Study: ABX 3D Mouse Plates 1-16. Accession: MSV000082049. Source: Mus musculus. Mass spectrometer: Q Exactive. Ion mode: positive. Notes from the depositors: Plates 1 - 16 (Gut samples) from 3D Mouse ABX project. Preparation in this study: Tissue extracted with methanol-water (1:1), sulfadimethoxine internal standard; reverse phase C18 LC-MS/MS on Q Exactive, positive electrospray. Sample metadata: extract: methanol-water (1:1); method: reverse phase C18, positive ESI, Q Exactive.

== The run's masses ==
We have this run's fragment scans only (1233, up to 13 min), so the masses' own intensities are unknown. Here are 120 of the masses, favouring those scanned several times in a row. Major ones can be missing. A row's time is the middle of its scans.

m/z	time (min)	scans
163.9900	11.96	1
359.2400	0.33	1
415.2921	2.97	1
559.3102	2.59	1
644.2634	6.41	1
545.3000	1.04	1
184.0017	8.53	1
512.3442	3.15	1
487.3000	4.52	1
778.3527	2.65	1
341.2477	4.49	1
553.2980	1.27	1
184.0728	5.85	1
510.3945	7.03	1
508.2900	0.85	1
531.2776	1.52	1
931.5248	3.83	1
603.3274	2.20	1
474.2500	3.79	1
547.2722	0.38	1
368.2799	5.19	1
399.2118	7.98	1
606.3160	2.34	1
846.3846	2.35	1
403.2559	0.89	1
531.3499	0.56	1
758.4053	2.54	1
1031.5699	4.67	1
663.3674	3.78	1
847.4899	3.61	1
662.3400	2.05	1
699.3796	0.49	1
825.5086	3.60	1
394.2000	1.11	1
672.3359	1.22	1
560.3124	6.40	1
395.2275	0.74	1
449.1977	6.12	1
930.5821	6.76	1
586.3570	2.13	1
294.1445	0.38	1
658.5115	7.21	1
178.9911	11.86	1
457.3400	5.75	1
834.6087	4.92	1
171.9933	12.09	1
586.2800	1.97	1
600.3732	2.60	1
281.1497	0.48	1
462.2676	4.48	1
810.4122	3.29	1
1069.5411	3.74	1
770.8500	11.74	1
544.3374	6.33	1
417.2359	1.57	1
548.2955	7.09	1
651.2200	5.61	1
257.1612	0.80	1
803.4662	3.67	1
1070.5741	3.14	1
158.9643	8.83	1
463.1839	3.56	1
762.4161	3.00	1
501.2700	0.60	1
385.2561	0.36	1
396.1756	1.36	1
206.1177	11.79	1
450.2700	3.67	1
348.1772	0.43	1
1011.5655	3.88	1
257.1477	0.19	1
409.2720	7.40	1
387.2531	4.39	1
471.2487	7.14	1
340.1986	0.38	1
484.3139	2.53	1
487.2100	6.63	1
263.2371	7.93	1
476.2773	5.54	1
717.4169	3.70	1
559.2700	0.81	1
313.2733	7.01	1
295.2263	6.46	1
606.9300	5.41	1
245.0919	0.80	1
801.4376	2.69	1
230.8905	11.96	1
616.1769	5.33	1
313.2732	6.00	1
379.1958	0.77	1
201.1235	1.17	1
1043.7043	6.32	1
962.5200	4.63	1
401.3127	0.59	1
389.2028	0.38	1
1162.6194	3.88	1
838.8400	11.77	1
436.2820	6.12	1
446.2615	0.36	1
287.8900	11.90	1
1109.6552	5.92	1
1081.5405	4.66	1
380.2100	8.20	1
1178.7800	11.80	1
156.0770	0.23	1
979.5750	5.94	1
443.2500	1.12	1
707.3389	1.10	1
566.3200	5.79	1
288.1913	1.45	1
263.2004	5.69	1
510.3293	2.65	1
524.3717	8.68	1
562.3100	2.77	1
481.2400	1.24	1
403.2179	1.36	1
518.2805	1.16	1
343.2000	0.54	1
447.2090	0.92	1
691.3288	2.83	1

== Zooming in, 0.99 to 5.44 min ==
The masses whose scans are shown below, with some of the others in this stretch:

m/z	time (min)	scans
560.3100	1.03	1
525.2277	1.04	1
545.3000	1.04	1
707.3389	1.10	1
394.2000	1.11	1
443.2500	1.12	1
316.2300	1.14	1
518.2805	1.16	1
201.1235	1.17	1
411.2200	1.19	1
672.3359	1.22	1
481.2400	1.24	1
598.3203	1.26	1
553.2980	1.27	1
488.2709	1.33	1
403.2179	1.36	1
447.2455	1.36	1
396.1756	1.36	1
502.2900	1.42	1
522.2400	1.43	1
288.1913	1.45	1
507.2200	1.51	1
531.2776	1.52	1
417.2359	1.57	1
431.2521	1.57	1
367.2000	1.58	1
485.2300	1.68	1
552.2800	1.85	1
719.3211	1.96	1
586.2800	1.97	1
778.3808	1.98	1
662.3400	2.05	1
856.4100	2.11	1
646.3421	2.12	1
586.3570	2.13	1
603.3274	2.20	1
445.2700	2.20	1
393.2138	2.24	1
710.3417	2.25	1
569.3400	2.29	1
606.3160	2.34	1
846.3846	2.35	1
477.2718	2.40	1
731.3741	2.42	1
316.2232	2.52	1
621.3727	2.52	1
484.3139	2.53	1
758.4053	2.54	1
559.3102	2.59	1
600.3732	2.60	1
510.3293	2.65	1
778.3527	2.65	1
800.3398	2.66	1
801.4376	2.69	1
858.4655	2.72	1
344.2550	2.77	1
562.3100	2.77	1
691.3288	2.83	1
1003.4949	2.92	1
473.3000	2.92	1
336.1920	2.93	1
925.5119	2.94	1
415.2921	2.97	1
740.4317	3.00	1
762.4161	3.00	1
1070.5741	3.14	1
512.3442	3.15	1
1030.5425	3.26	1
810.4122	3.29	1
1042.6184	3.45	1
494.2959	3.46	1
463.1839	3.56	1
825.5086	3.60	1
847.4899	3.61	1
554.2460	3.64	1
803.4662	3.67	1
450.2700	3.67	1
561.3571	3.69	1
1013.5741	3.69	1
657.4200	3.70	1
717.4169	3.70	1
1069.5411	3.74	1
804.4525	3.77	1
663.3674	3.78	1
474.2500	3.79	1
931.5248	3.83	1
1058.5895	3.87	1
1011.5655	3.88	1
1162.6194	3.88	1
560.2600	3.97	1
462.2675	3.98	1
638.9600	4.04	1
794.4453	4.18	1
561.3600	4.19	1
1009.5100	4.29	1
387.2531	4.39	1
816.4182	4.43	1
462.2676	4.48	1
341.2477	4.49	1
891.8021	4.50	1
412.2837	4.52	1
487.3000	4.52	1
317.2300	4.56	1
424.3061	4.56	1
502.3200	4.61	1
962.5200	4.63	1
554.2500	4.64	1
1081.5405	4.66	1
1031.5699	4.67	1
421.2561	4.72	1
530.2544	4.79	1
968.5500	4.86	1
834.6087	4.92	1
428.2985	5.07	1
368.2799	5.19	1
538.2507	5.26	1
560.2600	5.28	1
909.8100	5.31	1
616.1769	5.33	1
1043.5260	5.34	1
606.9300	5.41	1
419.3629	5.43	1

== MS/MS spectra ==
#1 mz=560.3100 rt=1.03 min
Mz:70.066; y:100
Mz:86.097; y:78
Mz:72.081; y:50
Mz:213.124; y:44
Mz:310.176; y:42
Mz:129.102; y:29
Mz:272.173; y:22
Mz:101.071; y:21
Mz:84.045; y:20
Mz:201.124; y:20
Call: Ion formula probably C25H46N5O7S+. The call may need more than this one scan.
Assigned peaks: 310.176 = C15H24N3O4+ | 213.124 = C10H17N2O3+ | 201.124 = C9H17N2O3+ | 101.071 = C4H9N2O+ | 86.097 = C5H12N+ | 84.045 = C4H6NO+ | 72.081 = C4H10N+ | 70.066 = C4H8N+

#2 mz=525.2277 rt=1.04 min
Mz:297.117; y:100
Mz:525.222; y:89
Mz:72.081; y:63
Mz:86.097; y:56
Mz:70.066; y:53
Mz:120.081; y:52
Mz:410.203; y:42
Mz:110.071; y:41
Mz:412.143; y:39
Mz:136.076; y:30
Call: Fragments with one fitting formula: 136.076 C8H10NO+, 120.081 C8H10N+, 110.071 C5H8N3+, 86.097 C5H12N+, 72.081 C4H10N+, 70.066 C4H8N+. Possible markers: 136.076 (tyrosine immonium), 120.081 (phenylalanine immonium), 110.071 (histidine immonium).

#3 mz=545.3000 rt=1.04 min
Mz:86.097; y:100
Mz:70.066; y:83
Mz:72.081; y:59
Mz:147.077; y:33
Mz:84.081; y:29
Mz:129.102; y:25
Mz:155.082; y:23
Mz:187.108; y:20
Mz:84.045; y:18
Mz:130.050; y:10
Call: Ranked ion formulas (unconfirmed): C25H45N4O7S+, score 0.16. Fragments with one fitting formula: 155.082 C7H11N2O2+, 147.077 C5H11N2O3+, 130.050 C5H8NO3+, 86.097 C5H12N+, 84.081 C5H10N+, 84.045 C4H6NO+, 72.081 C4H10N+, 70.066 C4H8N+. Possible markers: 86.097 (leucine or isoleucine immonium), 84.081 (lysine or pipecolate immonium), 84.045 (glutamate or glutamine fragment).

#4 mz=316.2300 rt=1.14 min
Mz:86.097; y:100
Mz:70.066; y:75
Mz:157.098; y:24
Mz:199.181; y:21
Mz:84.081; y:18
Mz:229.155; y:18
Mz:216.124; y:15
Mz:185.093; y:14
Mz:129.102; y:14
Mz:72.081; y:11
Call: Fragments with one fitting formula: 86.097 C5H12N+, 84.081 C5H10N+, 72.081 C4H10N+, 70.066 C4H8N+. Possible markers: 86.097 (leucine or isoleucine immonium), 84.081 (lysine or pipecolate immonium), 70.066 (proline immonium).

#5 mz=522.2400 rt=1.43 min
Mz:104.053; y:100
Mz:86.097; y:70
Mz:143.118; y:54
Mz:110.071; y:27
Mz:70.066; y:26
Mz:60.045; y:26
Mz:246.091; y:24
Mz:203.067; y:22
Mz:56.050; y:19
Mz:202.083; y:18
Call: Fragments with one fitting formula: 143.118 C7H15N2O+, 110.071 C5H8N3+, 86.097 C5H12N+, 70.066 C4H8N+, 60.045 C2H6NO+, 56.050 C3H6N+. Possible markers: 110.071 (histidine immonium), 86.097 (leucine or isoleucine immonium), 70.066 (proline immonium).

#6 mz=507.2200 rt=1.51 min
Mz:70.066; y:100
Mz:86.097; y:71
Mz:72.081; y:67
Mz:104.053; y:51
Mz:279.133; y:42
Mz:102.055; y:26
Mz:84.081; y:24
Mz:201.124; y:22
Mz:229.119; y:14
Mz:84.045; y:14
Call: Fragments with one fitting formula: 102.055 C4H8NO2+, 86.097 C5H12N+, 84.081 C5H10N+, 84.045 C4H6NO+, 72.081 C4H10N+, 70.066 C4H8N+. Possible markers: 86.097 (leucine or isoleucine immonium), 84.081 (lysine or pipecolate immonium), 70.066 (proline immonium).

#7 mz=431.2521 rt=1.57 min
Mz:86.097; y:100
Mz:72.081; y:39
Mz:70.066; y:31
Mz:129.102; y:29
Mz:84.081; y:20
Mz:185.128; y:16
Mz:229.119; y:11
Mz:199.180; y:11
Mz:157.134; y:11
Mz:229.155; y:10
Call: Likely formula C19H34N4O7 ([M+H]+, ion C19H35N4O7+).
Assigned peaks: 229.155 = C11H21N2O3+ | 229.119 = C10H17N2O4+ | 199.180 = C11H23N2O+ | 185.128 = C9H17N2O2+ | 157.134 = C8H17N2O+ | 86.097 = C5H12N+ | 84.081 = C5H10N+ | 72.081 = C4H10N+ | 70.066 = C4H8N+

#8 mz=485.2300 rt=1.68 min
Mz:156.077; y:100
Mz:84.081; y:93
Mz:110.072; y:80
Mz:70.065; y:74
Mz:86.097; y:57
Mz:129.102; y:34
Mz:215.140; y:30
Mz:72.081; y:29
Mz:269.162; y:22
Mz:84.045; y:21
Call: Fragments with one fitting formula: 156.077 C6H10N3O2+, 110.072 C5H8N3+, 86.097 C5H12N+, 84.081 C5H10N+, 84.045 C4H6NO+, 72.081 C4H10N+, 70.065 C4H8N+. Possible markers: 110.072 (histidine immonium), 86.097 (leucine or isoleucine immonium), 84.081 (lysine or pipecolate immonium).

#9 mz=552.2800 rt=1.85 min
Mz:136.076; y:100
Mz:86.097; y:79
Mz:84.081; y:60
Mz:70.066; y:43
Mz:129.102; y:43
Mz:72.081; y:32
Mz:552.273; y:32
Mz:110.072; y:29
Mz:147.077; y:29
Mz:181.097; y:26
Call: Fragments with one fitting formula: 147.077 C5H11N2O3+, 136.076 C8H10NO+, 110.072 C5H8N3+, 86.097 C5H12N+, 84.081 C5H10N+, 72.081 C4H10N+, 70.066 C4H8N+. Possible markers: 136.076 (tyrosine immonium), 110.072 (histidine immonium), 86.097 (leucine or isoleucine immonium).

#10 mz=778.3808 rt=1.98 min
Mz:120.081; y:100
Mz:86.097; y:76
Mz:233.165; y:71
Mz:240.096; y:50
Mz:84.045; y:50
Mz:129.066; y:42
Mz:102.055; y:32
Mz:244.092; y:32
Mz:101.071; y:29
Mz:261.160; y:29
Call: Fragments with one fitting formula: 129.066 C5H9N2O2+, 120.081 C8H10N+, 102.055 C4H8NO2+, 101.071 C4H9N2O+, 86.097 C5H12N+, 84.045 C4H6NO+. Possible markers: 120.081 (phenylalanine immonium), 86.097 (leucine or isoleucine immonium), 84.045 (glutamate or glutamine fragment).

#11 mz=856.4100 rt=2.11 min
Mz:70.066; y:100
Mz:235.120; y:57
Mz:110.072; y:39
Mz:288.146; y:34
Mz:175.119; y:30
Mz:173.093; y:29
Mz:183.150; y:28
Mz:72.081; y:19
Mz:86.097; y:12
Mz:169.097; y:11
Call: Fragments with one fitting formula: 173.093 C7H13N2O3+, 169.097 C8H13N2O2+, 110.072 C5H8N3+, 86.097 C5H12N+, 72.081 C4H10N+, 70.066 C4H8N+. Possible markers: 110.072 (histidine immonium), 70.066 (proline immonium).

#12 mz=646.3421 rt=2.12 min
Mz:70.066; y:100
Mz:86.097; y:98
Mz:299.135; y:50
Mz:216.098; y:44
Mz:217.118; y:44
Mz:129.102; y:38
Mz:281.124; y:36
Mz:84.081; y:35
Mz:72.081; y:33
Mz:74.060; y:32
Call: Ion formula probably C27H48N7O11+.
Assigned peaks: 217.118 = C9H17N2O4+ | 216.098 = C8H14N3O4+ | 86.097 = C5H12N+ | 84.081 = C5H10N+ | 74.060 = C3H8NO+ | 72.081 = C4H10N+ | 70.066 = C4H8N+

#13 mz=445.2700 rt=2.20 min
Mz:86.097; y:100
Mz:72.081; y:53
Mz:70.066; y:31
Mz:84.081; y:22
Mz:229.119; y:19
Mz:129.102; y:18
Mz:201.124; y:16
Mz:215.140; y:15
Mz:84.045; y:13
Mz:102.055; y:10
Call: Ranked ion formulas (unconfirmed): C25H37N2O5+, score 0.76. Under C25H37N2O5+: assigned ions: 229.119 C10H17N2O4+, 215.140 C10H19N2O3+, 201.124 C9H17N2O3+, 102.055 C4H8NO2+, 86.097 C5H12N+, 84.081 C5H10N+, 84.045 C4H6NO+, 72.081 C4H10N+, 70.066 C4H8N+.

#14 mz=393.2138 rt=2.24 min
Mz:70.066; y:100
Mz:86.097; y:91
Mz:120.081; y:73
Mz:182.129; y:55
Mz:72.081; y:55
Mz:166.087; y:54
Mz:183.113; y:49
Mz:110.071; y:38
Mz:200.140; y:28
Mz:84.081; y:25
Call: [M+H]+ of C19H28N4O5; a weak lead is Leu-Phe-Asn, CC(C)CC(N)C(=O)NC(Cc1ccccc1)C(=O)NC(CC(N)=O)C(=O)O or something close to it. Class: Polypeptides.
Assigned peaks: 200.140 = C9H18N3O2+ | 183.113 = C9H15N2O2+ | 182.129 = C9H16N3O+ | 166.087 = C9H12NO2+ | 120.081 = C8H10N+ | 110.071 = C5H8N3+ | 86.097 = C5H12N+ | 84.081 = C5H10N+ | 72.081 = C4H10N+ | 70.066 = C4H8N+

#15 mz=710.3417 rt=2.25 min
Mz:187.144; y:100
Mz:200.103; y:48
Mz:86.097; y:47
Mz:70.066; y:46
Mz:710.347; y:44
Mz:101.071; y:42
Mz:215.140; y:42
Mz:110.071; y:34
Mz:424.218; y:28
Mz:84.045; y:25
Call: Fragments with one fitting formula: 110.071 C5H8N3+, 101.071 C4H9N2O+, 86.097 C5H12N+, 84.045 C4H6NO+, 70.066 C4H8N+. Possible markers: 110.071 (histidine immonium), 86.097 (leucine or isoleucine immonium), 84.045 (glutamate or glutamine fragment).

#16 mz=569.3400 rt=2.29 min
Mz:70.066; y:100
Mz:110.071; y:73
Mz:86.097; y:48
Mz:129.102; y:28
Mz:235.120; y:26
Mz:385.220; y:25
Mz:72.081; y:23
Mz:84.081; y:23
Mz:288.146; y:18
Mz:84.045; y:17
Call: Ion formula probably C25H45N8O7+. Another ion of the same compound would help confirm this.
Assigned peaks: 385.220 = C16H29N6O5+ | 235.120 = C11H15N4O2+ | 110.071 = C5H8N3+ | 86.097 = C5H12N+ | 84.081 = C5H10N+ | 84.045 = C4H6NO+ | 72.081 = C4H10N+ | 70.066 = C4H8N+

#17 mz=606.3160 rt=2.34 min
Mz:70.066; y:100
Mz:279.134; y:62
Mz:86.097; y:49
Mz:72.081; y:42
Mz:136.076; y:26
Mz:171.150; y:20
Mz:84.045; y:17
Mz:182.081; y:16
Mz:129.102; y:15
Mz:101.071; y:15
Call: Ion formula probably C29H44N5O9+.
Assigned peaks: 279.134 = C14H19N2O4+ | 182.081 = C9H12NO3+ | 171.150 = C9H19N2O+ | 136.076 = C8H10NO+ | 101.071 = C4H9N2O+ | 86.097 = C5H12N+ | 84.045 = C4H6NO+ | 72.081 = C4H10N+ | 70.066 = C4H8N+
Ranked candidates for C29H43N5O9 [M+H]+: CC(C)C(N)C(=O)NC(C(=O)NC(CCC(=O)O)C(=O)N1CCCC1C(=O)NC(Cc1ccc(O)cc1)C(=O)O)C(C)C (in silico) 0.11 | other 0.89

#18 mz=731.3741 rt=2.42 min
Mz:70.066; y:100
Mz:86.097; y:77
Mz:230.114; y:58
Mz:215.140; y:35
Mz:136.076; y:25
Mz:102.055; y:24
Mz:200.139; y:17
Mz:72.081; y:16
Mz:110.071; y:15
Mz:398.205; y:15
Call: Fragments with one fitting formula: 136.076 C8H10NO+, 110.071 C5H8N3+, 102.055 C4H8NO2+, 86.097 C5H12N+, 72.081 C4H10N+, 70.066 C4H8N+. Possible markers: 136.076 (tyrosine immonium), 110.071 (histidine immonium), 86.097 (leucine or isoleucine immonium).

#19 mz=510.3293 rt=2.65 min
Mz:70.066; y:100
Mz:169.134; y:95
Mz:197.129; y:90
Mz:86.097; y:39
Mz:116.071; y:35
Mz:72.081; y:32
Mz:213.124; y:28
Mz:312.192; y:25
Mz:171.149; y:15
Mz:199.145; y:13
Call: Likely CC(C)C(N)C(=O)NC(C(=O)N1CCCC1C(=O)NC(C(=O)N1CCCC1C(=O)O)C(C)C)C(C)C or a close isomer (C25H43N5O6, [M+H]+). Class: Polypeptides.
Assigned peaks: 312.192 = C15H26N3O4+ | 213.124 = C10H17N2O3+ | 199.145 = C10H19N2O2+ | 197.129 = C10H17N2O2+ | 171.149 = C9H19N2O+ | 169.134 = C9H17N2O+ | 116.071 = C5H10NO2+ | 86.097 = C5H12N+ | 72.081 = C4H10N+ | 70.066 = C4H8N+

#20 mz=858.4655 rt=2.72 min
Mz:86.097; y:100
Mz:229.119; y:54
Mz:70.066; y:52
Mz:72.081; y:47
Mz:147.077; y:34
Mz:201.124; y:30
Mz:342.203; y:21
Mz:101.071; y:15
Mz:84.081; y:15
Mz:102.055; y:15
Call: Fragments with one fitting formula: 147.077 C5H11N2O3+, 102.055 C4H8NO2+, 101.071 C4H9N2O+, 86.097 C5H12N+, 84.081 C5H10N+, 72.081 C4H10N+, 70.066 C4H8N+. Possible markers: 86.097 (leucine or isoleucine immonium), 84.081 (lysine or pipecolate immonium), 70.066 (proline immonium).

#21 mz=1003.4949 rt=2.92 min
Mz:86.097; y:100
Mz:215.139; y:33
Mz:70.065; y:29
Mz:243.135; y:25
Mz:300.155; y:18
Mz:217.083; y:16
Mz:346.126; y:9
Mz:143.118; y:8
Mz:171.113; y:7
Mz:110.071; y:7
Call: Ion formula probably C42H71N10O18+.
Assigned peaks: 215.139 = C10H19N2O3+ | 171.113 = C8H15N2O2+ | 143.118 = C7H15N2O+ | 110.071 = C5H8N3+ | 86.097 = C5H12N+ | 70.065 = C4H8N+

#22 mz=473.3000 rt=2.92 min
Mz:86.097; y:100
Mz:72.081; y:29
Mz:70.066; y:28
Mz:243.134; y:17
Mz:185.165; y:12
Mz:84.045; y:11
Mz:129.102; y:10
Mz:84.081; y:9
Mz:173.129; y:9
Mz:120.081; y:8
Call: Ion formula probably C22H41N4O7+.
Assigned peaks: 243.134 = C11H19N2O4+ | 185.165 = C10H21N2O+ | 173.129 = C8H17N2O2+ | 120.081 = C8H10N+ | 86.097 = C5H12N+ | 84.081 = C5H10N+ | 84.045 = C4H6NO+ | 72.081 = C4H10N+ | 70.066 = C4H8N+

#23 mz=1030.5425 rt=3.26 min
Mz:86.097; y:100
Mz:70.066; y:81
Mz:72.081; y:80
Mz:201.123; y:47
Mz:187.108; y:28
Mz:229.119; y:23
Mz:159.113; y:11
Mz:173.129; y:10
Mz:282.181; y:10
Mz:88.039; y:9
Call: Fragments with one fitting formula: 173.129 C8H17N2O2+, 159.113 C7H15N2O2+, 88.039 C3H6NO2+, 86.097 C5H12N+, 72.081 C4H10N+, 70.066 C4H8N+. Possible markers: 86.097 (leucine or isoleucine immonium), 70.066 (proline immonium).

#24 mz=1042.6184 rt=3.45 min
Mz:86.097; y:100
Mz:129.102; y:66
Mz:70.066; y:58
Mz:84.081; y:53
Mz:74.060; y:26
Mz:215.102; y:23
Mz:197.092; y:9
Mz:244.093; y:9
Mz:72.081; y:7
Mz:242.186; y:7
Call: Fragments with one fitting formula: 86.097 C5H12N+, 84.081 C5H10N+, 74.060 C3H8NO+, 72.081 C4H10N+, 70.066 C4H8N+. Possible markers: 86.097 (leucine or isoleucine immonium), 84.081 (lysine or pipecolate immonium), 70.066 (proline immonium).

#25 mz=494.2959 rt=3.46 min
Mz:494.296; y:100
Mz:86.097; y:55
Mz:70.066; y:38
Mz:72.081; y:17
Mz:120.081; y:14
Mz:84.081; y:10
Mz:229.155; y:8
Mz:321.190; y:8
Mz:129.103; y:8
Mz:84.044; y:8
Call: Ion formula probably C22H41N5NaO6+. Another ion of the same compound would help confirm this.
Assigned peaks: 494.296 = precursor | 321.190 = C14H26N4NaO3+ | 229.155 = C11H21N2O3+ | 120.081 = C8H10N+ | 86.097 = C5H12N+ | 84.081 = C5H10N+ | 84.044 = C4H6NO+ | 72.081 = C4H10N+ | 70.066 = C4H8N+

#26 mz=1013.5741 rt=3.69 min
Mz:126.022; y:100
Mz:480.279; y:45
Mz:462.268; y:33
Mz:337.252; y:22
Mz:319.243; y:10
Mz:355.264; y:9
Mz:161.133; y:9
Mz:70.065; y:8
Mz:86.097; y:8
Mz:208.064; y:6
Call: Fragments with one fitting formula: 161.133 C12H17+, 86.097 C5H12N+, 70.065 C4H8N+.

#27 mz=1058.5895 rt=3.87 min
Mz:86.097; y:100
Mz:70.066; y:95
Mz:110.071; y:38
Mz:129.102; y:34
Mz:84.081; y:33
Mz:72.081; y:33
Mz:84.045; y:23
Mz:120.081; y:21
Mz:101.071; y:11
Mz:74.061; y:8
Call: Fragments with one fitting formula: 120.081 C8H10N+, 110.071 C5H8N3+, 101.071 C4H9N2O+, 86.097 C5H12N+, 84.081 C5H10N+, 84.045 C4H6NO+, 74.061 C3H8NO+, 72.081 C4H10N+, 70.066 C4H8N+. Possible markers: 120.081 (phenylalanine immonium), 110.071 (histidine immonium), 86.097 (leucine or isoleucine immonium).

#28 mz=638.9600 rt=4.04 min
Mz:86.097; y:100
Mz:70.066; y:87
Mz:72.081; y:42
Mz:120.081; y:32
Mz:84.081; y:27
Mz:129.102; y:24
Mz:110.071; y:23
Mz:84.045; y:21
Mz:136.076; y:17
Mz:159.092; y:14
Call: Fragments with one fitting formula: 159.092 C10H11N2+, 136.076 C8H10NO+, 120.081 C8H10N+, 110.071 C5H8N3+, 86.097 C5H12N+, 84.081 C5H10N+, 84.045 C4H6NO+, 72.081 C4H10N+, 70.066 C4H8N+. Possible markers: 136.076 (tyrosine immonium), 120.081 (phenylalanine immonium), 110.071 (histidine immonium).

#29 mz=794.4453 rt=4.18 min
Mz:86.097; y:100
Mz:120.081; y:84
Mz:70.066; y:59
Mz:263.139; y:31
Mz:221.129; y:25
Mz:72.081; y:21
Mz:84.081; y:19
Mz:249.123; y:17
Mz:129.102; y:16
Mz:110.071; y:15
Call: Fragments with one fitting formula: 120.081 C8H10N+, 110.071 C5H8N3+, 86.097 C5H12N+, 84.081 C5H10N+, 72.081 C4H10N+, 70.066 C4H8N+. Possible markers: 120.081 (phenylalanine immonium), 110.071 (histidine immonium), 86.097 (leucine or isoleucine immonium).

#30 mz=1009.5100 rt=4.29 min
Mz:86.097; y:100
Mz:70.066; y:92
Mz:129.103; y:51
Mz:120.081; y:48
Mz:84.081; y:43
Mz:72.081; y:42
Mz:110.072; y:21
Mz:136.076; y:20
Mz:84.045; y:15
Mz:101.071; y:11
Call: Fragments with one fitting formula: 136.076 C8H10NO+, 120.081 C8H10N+, 110.072 C5H8N3+, 101.071 C4H9N2O+, 86.097 C5H12N+, 84.081 C5H10N+, 84.045 C4H6NO+, 72.081 C4H10N+, 70.066 C4H8N+. Possible markers: 136.076 (tyrosine immonium), 120.081 (phenylalanine immonium), 110.072 (histidine immonium).

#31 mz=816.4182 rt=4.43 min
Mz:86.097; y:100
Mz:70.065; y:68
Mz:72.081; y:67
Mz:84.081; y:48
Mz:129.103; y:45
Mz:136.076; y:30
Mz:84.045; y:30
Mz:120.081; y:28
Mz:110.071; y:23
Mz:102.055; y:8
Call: Fragments with one fitting formula: 136.076 C8H10NO+, 120.081 C8H10N+, 110.071 C5H8N3+, 102.055 C4H8NO2+, 86.097 C5H12N+, 84.081 C5H10N+, 84.045 C4H6NO+, 72.081 C4H10N+, 70.065 C4H8N+. Possible markers: 136.076 (tyrosine immonium), 120.081 (phenylalanine immonium), 110.071 (histidine immonium).

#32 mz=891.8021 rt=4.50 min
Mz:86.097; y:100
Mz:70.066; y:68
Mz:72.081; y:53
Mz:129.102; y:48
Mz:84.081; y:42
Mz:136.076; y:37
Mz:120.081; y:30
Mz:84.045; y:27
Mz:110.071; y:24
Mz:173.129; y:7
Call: Fragments with one fitting formula: 173.129 C8H17N2O2+, 136.076 C8H10NO+, 120.081 C8H10N+, 110.071 C5H8N3+, 86.097 C5H12N+, 84.081 C5H10N+, 84.045 C4H6NO+, 72.081 C4H10N+, 70.066 C4H8N+. Possible markers: 136.076 (tyrosine immonium), 120.081 (phenylalanine immonium), 110.071 (histidine immonium).

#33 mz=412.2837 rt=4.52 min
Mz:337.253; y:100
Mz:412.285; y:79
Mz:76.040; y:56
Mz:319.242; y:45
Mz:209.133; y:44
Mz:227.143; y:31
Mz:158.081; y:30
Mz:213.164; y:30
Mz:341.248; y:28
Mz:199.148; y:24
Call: Likely formula C26H41NO5 ([M+H-2H2O]+, ion C26H38NO3+). Class: Steroids and steroid derivatives.
Assigned peaks: 412.285 = precursor | 341.248 = C23H33O2+ | 337.253 = C24H33O+ | 319.242 = C24H31+ | 227.143 = C16H19O+ | 213.164 = C16H21+ | 209.133 = C16H17+ | 199.148 = C15H19+ | 158.081 = C7H12NO3+ | 76.040 = C2H6NO2+

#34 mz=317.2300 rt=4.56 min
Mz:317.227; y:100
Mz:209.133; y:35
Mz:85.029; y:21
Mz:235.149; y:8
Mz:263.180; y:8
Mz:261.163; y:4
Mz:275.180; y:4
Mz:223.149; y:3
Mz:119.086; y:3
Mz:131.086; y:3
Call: Fragments with one fitting formula: 131.086 C10H11+, 119.086 C9H11+, 85.029 C4H5O2+.

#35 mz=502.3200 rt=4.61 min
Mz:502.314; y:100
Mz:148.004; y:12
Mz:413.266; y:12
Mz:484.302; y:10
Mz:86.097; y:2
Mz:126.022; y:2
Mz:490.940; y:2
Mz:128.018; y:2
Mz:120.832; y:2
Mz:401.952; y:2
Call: Fragments with one fitting formula: 86.097 C5H12N+. Possible markers: 86.097 (leucine or isoleucine immonium).

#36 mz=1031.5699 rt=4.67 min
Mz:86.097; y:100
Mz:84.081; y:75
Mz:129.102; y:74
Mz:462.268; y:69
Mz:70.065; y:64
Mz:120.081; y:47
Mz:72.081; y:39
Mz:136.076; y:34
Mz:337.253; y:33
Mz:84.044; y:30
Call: Fragments with one fitting formula: 136.076 C8H10NO+, 120.081 C8H10N+, 86.097 C5H12N+, 84.081 C5H10N+, 84.044 C4H6NO+, 72.081 C4H10N+, 70.065 C4H8N+. Possible markers: 136.076 (tyrosine immonium), 120.081 (phenylalanine immonium), 86.097 (leucine or isoleucine immonium).

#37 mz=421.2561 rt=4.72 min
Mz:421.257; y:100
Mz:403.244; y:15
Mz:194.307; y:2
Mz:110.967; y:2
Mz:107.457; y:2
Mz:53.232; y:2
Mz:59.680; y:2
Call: Ion formula probably C22H38NaO6+. This scan alone may not settle the call.

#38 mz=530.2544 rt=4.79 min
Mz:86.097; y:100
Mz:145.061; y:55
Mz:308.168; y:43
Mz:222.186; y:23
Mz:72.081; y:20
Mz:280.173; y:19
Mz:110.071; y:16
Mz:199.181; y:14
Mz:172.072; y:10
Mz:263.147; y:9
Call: Likely formula C27H41NO6S ([M+Na]+, ion C27H41NNaO6S+). Another ion of the same compound would help confirm this.
Assigned peaks: 308.168 = C17H26NO2S+ | 280.173 = C16H26NOS+ | 263.147 = C16H23OS+ | 222.186 = C14H24NO+ | 86.097 = C5H12N+ | 72.081 = C4H10N+

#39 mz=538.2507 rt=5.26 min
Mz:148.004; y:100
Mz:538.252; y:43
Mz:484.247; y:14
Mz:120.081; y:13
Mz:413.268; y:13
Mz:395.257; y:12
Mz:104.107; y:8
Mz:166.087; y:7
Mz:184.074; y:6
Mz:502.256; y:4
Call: Fragments with one fitting formula: 166.087 C9H12NO2+, 120.081 C8H10N+, 104.107 C5H14NO+.

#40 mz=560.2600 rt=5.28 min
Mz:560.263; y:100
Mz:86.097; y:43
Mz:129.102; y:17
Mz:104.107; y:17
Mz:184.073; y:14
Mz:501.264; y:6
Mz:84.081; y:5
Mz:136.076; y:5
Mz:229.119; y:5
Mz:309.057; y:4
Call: Fragments with one fitting formula: 136.076 C8H10NO+, 104.107 C5H14NO+, 86.097 C5H12N+, 84.081 C5H10N+. Possible markers: 104.107 (choline).

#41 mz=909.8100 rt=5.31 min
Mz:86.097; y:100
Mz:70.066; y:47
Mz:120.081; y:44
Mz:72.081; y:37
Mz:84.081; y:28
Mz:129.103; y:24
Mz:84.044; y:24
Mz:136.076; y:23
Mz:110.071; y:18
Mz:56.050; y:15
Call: Fragments with one fitting formula: 136.076 C8H10NO+, 120.081 C8H10N+, 110.071 C5H8N3+, 86.097 C5H12N+, 84.081 C5H10N+, 84.044 C4H6NO+, 72.081 C4H10N+, 70.066 C4H8N+, 56.050 C3H6N+. Possible markers: 136.076 (tyrosine immonium), 120.081 (phenylalanine immonium), 110.071 (histidine immonium).

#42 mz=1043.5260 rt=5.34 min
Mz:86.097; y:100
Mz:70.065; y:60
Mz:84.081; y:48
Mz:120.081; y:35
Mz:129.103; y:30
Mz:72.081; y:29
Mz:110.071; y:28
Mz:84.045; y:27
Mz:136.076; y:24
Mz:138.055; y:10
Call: Fragments with one fitting formula: 138.055 C7H8NO2+, 136.076 C8H10NO+, 120.081 C8H10N+, 110.071 C5H8N3+, 86.097 C5H12N+, 84.081 C5H10N+, 84.045 C4H6NO+, 72.081 C4H10N+, 70.065 C4H8N+. Possible markers: 136.076 (tyrosine immonium), 120.081 (phenylalanine immonium), 110.071 (histidine immonium).

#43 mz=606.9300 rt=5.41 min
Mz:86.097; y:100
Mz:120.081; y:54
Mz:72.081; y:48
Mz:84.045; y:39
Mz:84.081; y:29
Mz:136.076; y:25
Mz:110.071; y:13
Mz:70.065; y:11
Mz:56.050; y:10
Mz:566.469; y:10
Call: Fragments with one fitting formula: 136.076 C8H10NO+, 120.081 C8H10N+, 110.071 C5H8N3+, 86.097 C5H12N+, 84.081 C5H10N+, 84.045 C4H6NO+, 72.081 C4H10N+, 70.065 C4H8N+, 56.050 C3H6N+. Possible markers: 136.076 (tyrosine immonium), 120.081 (phenylalanine immonium), 86.097 (leucine or isoleucine immonium).

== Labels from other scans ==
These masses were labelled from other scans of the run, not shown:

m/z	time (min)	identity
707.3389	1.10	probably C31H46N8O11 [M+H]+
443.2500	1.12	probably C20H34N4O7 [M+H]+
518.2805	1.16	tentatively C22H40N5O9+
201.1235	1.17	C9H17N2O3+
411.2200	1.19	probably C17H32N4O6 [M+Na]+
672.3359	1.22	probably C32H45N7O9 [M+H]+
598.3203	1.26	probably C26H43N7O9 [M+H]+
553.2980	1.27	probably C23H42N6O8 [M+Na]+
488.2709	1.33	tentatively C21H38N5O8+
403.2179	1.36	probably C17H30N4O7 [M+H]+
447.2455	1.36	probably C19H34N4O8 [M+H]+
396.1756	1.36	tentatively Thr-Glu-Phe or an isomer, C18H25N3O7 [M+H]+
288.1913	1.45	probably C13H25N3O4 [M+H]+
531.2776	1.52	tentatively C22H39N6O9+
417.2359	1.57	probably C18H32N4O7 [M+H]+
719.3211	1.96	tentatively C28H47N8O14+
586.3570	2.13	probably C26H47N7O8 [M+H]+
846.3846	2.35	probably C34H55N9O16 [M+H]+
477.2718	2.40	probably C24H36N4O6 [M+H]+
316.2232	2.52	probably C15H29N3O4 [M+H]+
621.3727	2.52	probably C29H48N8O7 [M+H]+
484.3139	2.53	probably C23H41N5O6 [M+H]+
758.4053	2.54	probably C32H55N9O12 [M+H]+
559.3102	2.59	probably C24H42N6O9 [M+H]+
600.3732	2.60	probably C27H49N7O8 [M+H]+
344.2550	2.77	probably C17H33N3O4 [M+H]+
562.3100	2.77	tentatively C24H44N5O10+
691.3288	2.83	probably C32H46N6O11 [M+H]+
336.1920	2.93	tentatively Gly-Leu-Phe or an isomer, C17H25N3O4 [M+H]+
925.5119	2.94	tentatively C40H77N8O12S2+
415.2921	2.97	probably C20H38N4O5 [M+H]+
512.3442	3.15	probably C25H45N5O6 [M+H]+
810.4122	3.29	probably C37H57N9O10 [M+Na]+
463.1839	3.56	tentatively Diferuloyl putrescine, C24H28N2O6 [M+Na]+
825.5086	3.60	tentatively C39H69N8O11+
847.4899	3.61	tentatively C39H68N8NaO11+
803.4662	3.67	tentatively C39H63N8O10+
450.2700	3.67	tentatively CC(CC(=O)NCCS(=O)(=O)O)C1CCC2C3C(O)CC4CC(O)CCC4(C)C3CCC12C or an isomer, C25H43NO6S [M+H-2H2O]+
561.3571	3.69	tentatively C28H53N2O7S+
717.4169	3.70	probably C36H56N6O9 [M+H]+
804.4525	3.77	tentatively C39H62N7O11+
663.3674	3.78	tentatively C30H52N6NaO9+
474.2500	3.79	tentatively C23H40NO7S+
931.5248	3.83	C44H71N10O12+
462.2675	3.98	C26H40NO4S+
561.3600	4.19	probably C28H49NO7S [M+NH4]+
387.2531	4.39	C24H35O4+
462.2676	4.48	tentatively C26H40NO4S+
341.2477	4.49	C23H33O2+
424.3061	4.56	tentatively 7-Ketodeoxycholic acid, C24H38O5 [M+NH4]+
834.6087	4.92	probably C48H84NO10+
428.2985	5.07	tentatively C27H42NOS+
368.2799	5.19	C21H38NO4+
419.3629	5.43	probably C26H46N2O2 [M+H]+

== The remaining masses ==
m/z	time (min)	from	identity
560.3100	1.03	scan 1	tentatively C25H46N5O7S+
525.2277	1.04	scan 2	no label
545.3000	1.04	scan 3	no label
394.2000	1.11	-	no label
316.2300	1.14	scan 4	no label
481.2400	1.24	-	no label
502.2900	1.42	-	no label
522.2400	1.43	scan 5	no label
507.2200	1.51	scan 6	no label
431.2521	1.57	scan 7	probably C19H34N4O7 [M+H]+
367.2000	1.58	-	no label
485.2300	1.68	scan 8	no label
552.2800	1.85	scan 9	no label
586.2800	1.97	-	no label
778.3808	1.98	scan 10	no label
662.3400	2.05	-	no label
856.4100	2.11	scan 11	no label
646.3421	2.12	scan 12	tentatively C27H48N7O11+
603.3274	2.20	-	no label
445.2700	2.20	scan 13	no label
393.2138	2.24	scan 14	tentatively Leu-Phe-Asn or an isomer, C19H28N4O5 [M+H]+
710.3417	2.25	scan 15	no label
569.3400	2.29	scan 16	tentatively C25H45N8O7+
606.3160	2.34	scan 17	tentatively C29H44N5O9+
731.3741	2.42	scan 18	no label
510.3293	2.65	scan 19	likely CC(C)C(N)C(=O)NC(C(=O)N1CCCC1C(=O)NC(C(=O)N1CCCC1C(=O)O)C(C)C)C(C)C or an isomer, C25H43N5O6 [M+H]+
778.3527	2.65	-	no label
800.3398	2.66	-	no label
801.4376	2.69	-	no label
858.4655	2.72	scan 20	no label
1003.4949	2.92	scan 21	tentatively C42H71N10O18+
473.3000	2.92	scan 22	tentatively C22H41N4O7+
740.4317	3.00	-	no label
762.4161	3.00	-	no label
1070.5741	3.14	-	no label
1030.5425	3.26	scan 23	no label
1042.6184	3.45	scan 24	no label
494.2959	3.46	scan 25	tentatively C22H41N5NaO6+
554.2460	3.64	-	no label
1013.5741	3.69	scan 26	no label
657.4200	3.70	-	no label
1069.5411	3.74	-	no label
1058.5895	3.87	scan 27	no label
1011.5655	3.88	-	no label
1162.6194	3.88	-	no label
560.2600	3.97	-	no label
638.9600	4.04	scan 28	no label
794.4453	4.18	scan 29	no label
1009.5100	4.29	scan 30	no label
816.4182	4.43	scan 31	no label
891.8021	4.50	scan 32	no label
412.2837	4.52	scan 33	probably C26H41NO5 [M+H-2H2O]+
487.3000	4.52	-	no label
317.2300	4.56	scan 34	no label
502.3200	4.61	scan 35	no label
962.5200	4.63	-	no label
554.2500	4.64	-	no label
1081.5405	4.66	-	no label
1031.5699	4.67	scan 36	no label
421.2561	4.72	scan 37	tentatively C22H38NaO6+
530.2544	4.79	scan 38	probably C27H41NO6S [M+Na]+
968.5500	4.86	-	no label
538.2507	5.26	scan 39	no label
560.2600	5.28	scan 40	no label
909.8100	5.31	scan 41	no label
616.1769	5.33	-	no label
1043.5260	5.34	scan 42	no label
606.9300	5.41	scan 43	no label